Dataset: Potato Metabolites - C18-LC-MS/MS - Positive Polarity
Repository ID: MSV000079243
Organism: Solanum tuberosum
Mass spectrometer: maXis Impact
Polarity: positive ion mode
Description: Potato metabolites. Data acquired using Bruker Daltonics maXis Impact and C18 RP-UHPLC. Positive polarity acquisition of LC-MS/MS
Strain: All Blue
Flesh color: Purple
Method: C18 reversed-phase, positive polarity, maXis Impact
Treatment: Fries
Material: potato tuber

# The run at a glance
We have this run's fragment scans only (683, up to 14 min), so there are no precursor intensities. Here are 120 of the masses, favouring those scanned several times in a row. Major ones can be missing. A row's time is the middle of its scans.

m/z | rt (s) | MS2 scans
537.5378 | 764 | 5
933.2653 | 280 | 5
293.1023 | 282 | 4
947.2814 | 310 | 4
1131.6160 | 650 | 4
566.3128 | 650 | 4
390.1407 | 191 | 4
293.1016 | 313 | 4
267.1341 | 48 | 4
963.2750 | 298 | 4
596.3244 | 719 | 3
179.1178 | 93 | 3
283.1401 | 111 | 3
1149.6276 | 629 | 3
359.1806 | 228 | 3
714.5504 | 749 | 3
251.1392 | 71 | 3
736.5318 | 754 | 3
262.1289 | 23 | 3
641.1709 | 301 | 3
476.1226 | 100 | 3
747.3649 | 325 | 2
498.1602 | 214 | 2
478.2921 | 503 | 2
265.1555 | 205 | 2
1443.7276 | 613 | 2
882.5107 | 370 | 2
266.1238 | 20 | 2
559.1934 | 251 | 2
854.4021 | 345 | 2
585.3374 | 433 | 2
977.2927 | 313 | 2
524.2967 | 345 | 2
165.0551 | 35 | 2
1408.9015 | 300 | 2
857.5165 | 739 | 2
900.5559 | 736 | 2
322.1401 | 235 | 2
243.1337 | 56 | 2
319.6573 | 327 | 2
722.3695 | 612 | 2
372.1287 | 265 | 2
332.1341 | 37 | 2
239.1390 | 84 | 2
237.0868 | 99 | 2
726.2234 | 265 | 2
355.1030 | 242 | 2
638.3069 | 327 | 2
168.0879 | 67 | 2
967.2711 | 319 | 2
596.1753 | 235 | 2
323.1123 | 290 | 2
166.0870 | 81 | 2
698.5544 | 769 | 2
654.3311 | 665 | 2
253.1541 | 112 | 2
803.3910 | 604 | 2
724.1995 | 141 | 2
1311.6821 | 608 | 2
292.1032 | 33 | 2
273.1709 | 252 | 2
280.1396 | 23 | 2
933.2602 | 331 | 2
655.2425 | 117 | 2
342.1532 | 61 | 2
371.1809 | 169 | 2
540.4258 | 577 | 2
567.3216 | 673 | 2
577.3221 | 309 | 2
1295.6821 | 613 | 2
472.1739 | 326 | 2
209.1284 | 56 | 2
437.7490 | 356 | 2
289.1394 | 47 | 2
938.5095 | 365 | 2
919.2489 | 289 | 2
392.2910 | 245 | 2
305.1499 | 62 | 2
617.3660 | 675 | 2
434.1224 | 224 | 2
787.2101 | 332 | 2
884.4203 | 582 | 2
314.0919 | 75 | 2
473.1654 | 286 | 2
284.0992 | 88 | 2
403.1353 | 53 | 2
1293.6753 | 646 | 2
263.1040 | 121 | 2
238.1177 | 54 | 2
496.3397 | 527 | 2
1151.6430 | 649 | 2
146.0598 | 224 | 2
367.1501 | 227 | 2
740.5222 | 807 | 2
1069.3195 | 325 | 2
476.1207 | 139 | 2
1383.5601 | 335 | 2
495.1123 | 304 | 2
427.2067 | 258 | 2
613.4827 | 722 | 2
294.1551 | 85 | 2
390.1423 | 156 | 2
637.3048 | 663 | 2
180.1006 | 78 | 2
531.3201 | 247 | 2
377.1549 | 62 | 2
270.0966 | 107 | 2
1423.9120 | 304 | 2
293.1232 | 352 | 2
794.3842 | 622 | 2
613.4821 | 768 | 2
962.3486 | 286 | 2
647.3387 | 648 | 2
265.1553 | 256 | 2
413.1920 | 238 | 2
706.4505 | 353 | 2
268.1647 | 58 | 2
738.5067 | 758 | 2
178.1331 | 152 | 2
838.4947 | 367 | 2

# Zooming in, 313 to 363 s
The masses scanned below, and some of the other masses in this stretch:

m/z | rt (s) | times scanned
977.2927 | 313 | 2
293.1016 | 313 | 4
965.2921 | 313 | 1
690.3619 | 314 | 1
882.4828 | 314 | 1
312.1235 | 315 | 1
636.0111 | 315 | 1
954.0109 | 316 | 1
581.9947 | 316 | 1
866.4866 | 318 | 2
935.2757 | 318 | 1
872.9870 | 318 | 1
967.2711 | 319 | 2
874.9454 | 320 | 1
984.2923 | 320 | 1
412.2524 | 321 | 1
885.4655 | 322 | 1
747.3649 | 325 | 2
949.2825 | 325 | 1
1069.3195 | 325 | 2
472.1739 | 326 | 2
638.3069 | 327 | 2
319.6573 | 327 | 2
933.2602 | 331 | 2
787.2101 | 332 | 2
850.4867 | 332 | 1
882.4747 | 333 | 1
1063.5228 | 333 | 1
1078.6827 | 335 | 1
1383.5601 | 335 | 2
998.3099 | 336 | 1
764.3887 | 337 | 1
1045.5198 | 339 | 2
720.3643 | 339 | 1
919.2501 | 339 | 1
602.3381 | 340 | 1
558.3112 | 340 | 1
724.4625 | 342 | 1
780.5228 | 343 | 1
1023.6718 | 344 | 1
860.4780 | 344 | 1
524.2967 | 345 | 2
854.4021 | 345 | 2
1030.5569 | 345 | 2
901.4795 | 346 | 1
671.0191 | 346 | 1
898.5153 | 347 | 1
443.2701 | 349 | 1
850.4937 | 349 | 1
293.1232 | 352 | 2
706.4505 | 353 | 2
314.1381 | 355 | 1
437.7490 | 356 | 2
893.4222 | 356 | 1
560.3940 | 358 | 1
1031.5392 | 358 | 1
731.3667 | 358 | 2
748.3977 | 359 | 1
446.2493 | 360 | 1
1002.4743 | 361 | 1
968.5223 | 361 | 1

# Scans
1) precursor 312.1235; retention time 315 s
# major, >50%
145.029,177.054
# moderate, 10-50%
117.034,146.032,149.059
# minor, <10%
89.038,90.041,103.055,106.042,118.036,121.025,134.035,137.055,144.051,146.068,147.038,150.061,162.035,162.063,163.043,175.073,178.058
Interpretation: Ion formula C18H18NO4+; adduct and structure open.

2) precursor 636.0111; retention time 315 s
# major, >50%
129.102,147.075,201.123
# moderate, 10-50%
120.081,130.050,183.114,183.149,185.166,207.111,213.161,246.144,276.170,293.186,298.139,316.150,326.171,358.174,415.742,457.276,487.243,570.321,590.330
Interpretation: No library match. Formula: undetermined. Fragments with one fitting formula: 147.075 C5H11N2O3+, 130.050 C5H8NO3+, 120.081 C8H10N+. Often a marker: 120.081 (phenylalanine immonium); isomers are possible.

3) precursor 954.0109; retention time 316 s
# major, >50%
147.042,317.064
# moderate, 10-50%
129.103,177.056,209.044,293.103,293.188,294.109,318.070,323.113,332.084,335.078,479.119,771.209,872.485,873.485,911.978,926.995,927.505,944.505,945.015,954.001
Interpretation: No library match. Formula: undetermined. Precursor loses HCN to 926.995. Fragments with one fitting formula: 129.103 C6H13N2O+.

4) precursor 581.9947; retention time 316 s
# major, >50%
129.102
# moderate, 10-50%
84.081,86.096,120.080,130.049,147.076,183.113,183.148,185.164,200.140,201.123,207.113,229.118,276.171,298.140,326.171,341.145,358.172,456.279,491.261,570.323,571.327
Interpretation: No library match. Formula: undetermined. Fragments with one fitting formula: 147.076 C5H11N2O3+, 120.080 C8H10N+, 86.096 C5H12N+, 84.081 C5H10N+. Often a marker: 120.080 (phenylalanine immonium), 86.096 (leucine or isoleucine immonium), 84.081 (lysine or pipecolate immonium); isomers are possible.

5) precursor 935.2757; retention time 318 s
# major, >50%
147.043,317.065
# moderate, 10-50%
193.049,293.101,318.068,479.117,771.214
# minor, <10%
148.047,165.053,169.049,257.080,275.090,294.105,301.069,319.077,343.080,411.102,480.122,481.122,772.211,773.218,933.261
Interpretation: Ion formula probably C43H51O23+.

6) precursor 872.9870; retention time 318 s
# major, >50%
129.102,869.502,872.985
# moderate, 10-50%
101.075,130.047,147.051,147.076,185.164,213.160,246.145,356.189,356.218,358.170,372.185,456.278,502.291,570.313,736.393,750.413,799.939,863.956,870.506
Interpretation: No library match. Formula: undetermined. Fragments with one fitting formula: 147.076 C5H11N2O3+.

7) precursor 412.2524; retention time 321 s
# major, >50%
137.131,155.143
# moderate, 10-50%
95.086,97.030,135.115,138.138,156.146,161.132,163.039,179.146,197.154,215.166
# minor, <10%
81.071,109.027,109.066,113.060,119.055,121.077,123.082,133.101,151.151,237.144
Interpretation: Ion formula probably C18H38NO9+. This scan alone may not settle the call.
Candidates for C18H34O9 [M+NH4]+, with the chance of each:
CC(CCCCCCCC(O)CC(=O)O)OC1OC(CO)C(O)C(O)C1O (in silico) 0.07
CC(O)CCCCCCCC(CC(=O)O)OC1OC(CO)C(O)C(O)C1O (in silico) 0.03
other 0.90

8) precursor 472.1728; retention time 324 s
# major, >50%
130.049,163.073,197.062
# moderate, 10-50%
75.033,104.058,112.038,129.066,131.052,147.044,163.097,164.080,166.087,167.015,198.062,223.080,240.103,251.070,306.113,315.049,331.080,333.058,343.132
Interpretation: C20H30N3O8S+; most likely C20H29N3O8S as [M+H]+. No structure assigned. Class: Carboxylic acids and derivatives. This scan alone may not settle the call.
Candidates for C20H29N3O8S [M+H]+, with the chance of each:
CC(C)(C)c1cc(O)c(SCC(NC(=O)CCC(N)C(=O)O)C(=O)NCC(=O)O)cc1O 0.10
other 0.90

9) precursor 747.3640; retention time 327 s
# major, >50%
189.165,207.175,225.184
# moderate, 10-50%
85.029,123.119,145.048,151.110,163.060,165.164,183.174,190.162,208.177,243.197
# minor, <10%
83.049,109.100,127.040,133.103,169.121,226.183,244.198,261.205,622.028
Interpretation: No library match. Formula: undetermined. Fragments with one fitting formula: 165.164 C12H21+, 85.029 C4H5O2+.

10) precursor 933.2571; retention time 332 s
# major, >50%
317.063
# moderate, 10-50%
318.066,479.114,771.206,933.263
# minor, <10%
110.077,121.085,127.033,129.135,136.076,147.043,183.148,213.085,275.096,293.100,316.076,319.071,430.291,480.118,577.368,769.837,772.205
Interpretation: Likely Petunidin-3-coumaroyl rutinoside-5-glucoside, COc1cc(-c2[o+]c3cc(O)cc(OC4OC(CO)C(O)C(O)C4O)c3cc2OC2OC(COC3OC(C)C(OC(=O)C=Cc4ccc(O)cc4)C(O)C3O)C(O)C(O)C2O)cc(O)c1O or a close isomer (C43H49O23, [M]+).

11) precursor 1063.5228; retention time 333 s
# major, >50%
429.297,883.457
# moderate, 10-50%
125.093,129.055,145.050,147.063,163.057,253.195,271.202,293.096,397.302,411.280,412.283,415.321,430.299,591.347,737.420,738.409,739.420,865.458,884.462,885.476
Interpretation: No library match. Formula: undetermined. Precursor loses C6H12O6 to 883.457, C12H20O10 to 739.420.

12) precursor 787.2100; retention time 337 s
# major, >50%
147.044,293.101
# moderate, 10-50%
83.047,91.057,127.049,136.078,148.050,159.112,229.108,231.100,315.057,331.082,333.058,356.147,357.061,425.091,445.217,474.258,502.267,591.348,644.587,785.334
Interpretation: Ion formula probably C37H39O19+.

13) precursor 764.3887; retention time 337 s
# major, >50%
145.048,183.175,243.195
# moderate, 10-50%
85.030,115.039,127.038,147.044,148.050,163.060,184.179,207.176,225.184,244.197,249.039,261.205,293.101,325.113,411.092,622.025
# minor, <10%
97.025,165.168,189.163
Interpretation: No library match. Formula: undetermined. Fragments with one fitting formula: 115.039 C5H7O3+.

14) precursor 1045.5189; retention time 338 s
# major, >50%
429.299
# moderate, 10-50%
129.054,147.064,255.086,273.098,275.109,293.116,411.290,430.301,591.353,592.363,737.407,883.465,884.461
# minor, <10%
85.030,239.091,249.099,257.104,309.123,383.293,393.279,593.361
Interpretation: Ion formula C51H81O22+; adduct and structure open. Class: Steroids and steroid derivatives.

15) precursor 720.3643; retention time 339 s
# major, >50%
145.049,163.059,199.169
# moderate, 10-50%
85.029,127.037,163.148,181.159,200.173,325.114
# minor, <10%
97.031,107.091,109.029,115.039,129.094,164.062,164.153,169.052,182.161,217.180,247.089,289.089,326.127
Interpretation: C30H58NO18+; most likely C30H54O18 as [M+NH4]+. No structure assigned.

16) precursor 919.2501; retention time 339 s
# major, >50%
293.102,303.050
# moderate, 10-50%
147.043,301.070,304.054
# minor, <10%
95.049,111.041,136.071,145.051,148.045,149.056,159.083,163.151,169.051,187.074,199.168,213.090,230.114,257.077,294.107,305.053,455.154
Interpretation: Ion formula C42H47O23+; adduct and structure open. Class: Flavonoids.

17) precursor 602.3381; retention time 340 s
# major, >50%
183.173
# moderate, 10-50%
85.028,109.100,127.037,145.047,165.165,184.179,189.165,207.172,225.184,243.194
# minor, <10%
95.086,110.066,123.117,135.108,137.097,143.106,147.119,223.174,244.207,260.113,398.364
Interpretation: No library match. Formula: undetermined. Fragments with one fitting formula: 137.097 C9H13O+, 123.117 C9H15+, 95.086 C7H11+, 85.028 C4H5O2+.

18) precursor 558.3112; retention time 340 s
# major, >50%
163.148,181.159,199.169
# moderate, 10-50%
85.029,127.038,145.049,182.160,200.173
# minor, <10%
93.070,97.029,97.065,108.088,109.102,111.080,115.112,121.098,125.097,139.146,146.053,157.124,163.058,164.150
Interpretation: C24H48NO13+; most likely C24H44O13 as [M+NH4]+. No structure assigned.

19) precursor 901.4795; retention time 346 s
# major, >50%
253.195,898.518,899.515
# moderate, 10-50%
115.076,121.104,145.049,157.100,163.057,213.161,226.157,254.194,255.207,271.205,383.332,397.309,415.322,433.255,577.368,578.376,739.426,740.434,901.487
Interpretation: Ion formula probably C45H73O18+.

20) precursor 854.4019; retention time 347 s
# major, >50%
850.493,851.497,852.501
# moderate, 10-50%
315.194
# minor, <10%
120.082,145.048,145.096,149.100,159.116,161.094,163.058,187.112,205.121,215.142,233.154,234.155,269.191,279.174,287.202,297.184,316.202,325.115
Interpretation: Ion formula C38H64NO20+; adduct and structure open. This scan alone may not settle the call. Some main peaks are unassigned, so the spectrum may be mixed.

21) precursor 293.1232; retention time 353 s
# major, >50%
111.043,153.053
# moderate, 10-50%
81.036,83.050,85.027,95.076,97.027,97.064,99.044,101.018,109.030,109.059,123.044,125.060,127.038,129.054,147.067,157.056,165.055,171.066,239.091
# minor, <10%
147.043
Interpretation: Ion formula C12H21O8+; adduct and structure open.

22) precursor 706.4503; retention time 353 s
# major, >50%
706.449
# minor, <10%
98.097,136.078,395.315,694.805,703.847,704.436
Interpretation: Ion formula probably C39H64NO10+. This scan alone may not settle the call.

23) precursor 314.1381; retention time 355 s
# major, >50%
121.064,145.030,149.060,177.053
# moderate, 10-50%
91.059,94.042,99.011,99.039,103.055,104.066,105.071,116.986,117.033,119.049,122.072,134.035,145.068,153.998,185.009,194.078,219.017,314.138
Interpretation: Ion formula C18H20NO4+; adduct and structure open.

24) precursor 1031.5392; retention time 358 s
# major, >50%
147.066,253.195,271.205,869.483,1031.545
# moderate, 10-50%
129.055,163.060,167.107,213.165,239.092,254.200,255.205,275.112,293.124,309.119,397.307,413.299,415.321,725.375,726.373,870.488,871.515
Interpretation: C51H83O21+; most likely C51H84O22 as [M+H-H2O]+. No structure assigned. Class: Steroids and steroid derivatives. This scan alone may not settle the call.
Candidates, with the chance of each:
CC(CCC1(O)OC2CC3C4CC=C5CC(OC6OC(CO)C(OC7OC(C)C(O)C(O)C7OC7OC(C)C(O)C(O)C7O)C(O)C6O)CCC5(C)C4CCC3(C)C2C1C)COC1OC(CO)C(O)C(O)C1O as [M+H-H2O]+ 0.08
Protodioscin, CC(CCC1(O)OC2CC3C4CC=C5CC(OC6OC(CO)C(OC7OC(C)C(O)C(O)C7O)C(O)C6OC6OC(C)C(O)C(O)C6O)CCC5(C)C4CCC3(C)C2C1C)COC1OC(CO)C(O)C(O)C1O as [M+H-H2O]+ 0.06
Pseudoprotodioscin, CC1=C(CCC(C)COC2OC(CO)C(O)C(O)C2O)OC2CC3C4CC=C5CC(OC6OC(CO)C(OC7OC(C)C(O)C(O)C7O)C(O)C6OC6OC(C)C(O)C(O)C6O)CCC5(C)C4CCC3(C)C12 as [M+H]+ 0.04
CC1=C(CCC(C)COC2OC(CO)C(O)C(O)C2O)OC2CC3C4CC=C5CC(OC6OC(CO)C(O)C(OC7OC(C)C(O)C(O)C7O)C6OC6OC(C)C(O)C(O)C6O)CCC5(C)C4CCC3(C)C12 as [M+H]+ 0.03
other 0.79

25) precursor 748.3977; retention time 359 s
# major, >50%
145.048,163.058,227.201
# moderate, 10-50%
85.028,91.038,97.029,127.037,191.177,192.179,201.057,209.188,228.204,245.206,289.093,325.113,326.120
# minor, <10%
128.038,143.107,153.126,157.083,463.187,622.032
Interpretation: C32H62NO18+; most likely C32H58O18 as [M+NH4]+. No structure assigned.

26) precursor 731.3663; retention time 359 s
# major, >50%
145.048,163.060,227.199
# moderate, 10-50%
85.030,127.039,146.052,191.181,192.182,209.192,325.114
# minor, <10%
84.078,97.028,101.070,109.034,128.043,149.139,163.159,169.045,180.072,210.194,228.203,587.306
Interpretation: Elutes with scan 25, and the two masses fit one molecule, C32H58O18, as [M+NH4]+ there and [M+H]+ here. That would make the ion C32H59O18+.

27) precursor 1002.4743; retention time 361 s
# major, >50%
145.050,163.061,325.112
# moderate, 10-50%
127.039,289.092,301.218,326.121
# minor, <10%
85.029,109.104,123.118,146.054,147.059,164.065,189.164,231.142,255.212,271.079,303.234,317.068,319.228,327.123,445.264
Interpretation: [M+NH4]+ of C44H72O24; a weak lead is CC1(C(=O)OC2OC(CO)C(O)C(O)C2O)CCCC2(C)C3CCC4(OC5OC(CO)C(O)C(OC6OC(CO)C(O)C(O)C6O)C5OC5OC(CO)C(O)C(O)C5O)CC3(CCC12)CC4(C)O or something close to it. Class: Prenol lipids.
Candidates for C44H72O24 [M+NH4]+, with the chance of each:
CC1(C(=O)OC2OC(CO)C(O)C(O)C2O)CCCC2(C)C3CCC4(OC5OC(CO)C(O)C(OC6OC(CO)C(O)C(O)C6O)C5OC5OC(CO)C(O)C(O)C5O)CC3(CCC12)CC4(C)O 0.40
CC1(C(=O)OC2OC(CO)C(O)C(O)C2OC2OC(CO)C(O)C(O)C2O)CCCC2(C)C3CCC4(OC5OC(CO)C(O)C(O)C5OC5OC(CO)C(O)C(O)C5O)CC3(CCC12)CC4(C)O (in silico) 0.03
other 0.57

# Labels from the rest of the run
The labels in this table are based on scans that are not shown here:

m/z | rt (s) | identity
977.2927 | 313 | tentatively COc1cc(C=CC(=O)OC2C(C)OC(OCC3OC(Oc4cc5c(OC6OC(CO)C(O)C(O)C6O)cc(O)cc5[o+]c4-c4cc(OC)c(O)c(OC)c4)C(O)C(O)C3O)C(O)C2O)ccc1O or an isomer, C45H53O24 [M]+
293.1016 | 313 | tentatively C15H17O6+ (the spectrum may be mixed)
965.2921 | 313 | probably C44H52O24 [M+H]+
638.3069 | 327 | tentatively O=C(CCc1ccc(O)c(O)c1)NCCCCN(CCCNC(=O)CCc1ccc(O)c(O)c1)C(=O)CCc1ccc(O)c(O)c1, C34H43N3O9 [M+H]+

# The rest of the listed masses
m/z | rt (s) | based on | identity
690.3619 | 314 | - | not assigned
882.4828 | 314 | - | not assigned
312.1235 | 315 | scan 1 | C18H18NO4+
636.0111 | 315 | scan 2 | not assigned
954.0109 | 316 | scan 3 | not assigned
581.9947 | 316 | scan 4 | not assigned
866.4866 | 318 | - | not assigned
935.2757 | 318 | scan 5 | tentatively C43H51O23+
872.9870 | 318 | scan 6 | not assigned
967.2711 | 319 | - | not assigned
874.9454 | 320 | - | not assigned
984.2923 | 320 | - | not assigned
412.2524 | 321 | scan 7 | tentatively C18H38NO9+
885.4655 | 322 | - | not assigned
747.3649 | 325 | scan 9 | not assigned
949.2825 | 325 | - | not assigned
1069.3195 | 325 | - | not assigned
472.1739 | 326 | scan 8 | probably C20H29N3O8S [M+H]+
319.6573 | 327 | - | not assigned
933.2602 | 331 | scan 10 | likely Petunidin-3-coumaroyl rutinoside-5-glucoside or an isomer, C43H49O23 [M]+
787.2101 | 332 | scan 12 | tentatively C37H39O19+
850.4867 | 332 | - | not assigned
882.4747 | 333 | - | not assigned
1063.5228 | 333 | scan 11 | not assigned
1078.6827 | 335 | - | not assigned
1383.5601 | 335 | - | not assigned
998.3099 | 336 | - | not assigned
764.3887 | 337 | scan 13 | not assigned
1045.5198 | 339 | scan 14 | C51H81O22+
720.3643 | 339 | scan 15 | probably C30H54O18 [M+NH4]+
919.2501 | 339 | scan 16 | C42H47O23+
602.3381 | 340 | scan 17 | not assigned
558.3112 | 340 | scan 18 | probably C24H44O13 [M+NH4]+
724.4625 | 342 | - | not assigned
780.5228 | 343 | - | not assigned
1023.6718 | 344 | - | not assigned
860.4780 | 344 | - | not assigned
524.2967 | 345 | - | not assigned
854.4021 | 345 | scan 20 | probably C38H64NO20+ (the spectrum may be mixed)
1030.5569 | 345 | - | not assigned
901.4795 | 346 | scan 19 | tentatively C45H73O18+
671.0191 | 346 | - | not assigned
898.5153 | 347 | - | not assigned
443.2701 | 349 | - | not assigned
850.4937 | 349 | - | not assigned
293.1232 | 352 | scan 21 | C12H21O8+
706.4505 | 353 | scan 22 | tentatively C39H64NO10+
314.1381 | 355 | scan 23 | probably C18H20NO4+
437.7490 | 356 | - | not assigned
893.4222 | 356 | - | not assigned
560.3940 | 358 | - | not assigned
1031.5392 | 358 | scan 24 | probably C51H84O22 [M+H-H2O]+
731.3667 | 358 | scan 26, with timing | probably [M+H]+ of the molecule that gives 748.3977 (C32H58O18)
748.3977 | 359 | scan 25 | probably C32H58O18 [M+NH4]+
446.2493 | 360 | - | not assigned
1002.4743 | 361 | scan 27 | tentatively CC1(C(=O)OC2OC(CO)C(O)C(O)C2O)CCCC2(C)C3CCC4(OC5OC(CO)C(O)C(OC6OC(CO)C(O)C(O)C6O)C5OC5OC(CO)C(O)C(O)C5O)CC3(CCC12)CC4(C)O or an isomer, C44H72O24 [M+NH4]+
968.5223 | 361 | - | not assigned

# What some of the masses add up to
- At 359 s, 2 masses probably come from one molecule, C32H58O18: 748.3977 [M+NH4]+ and 731.3667 [M+H]+.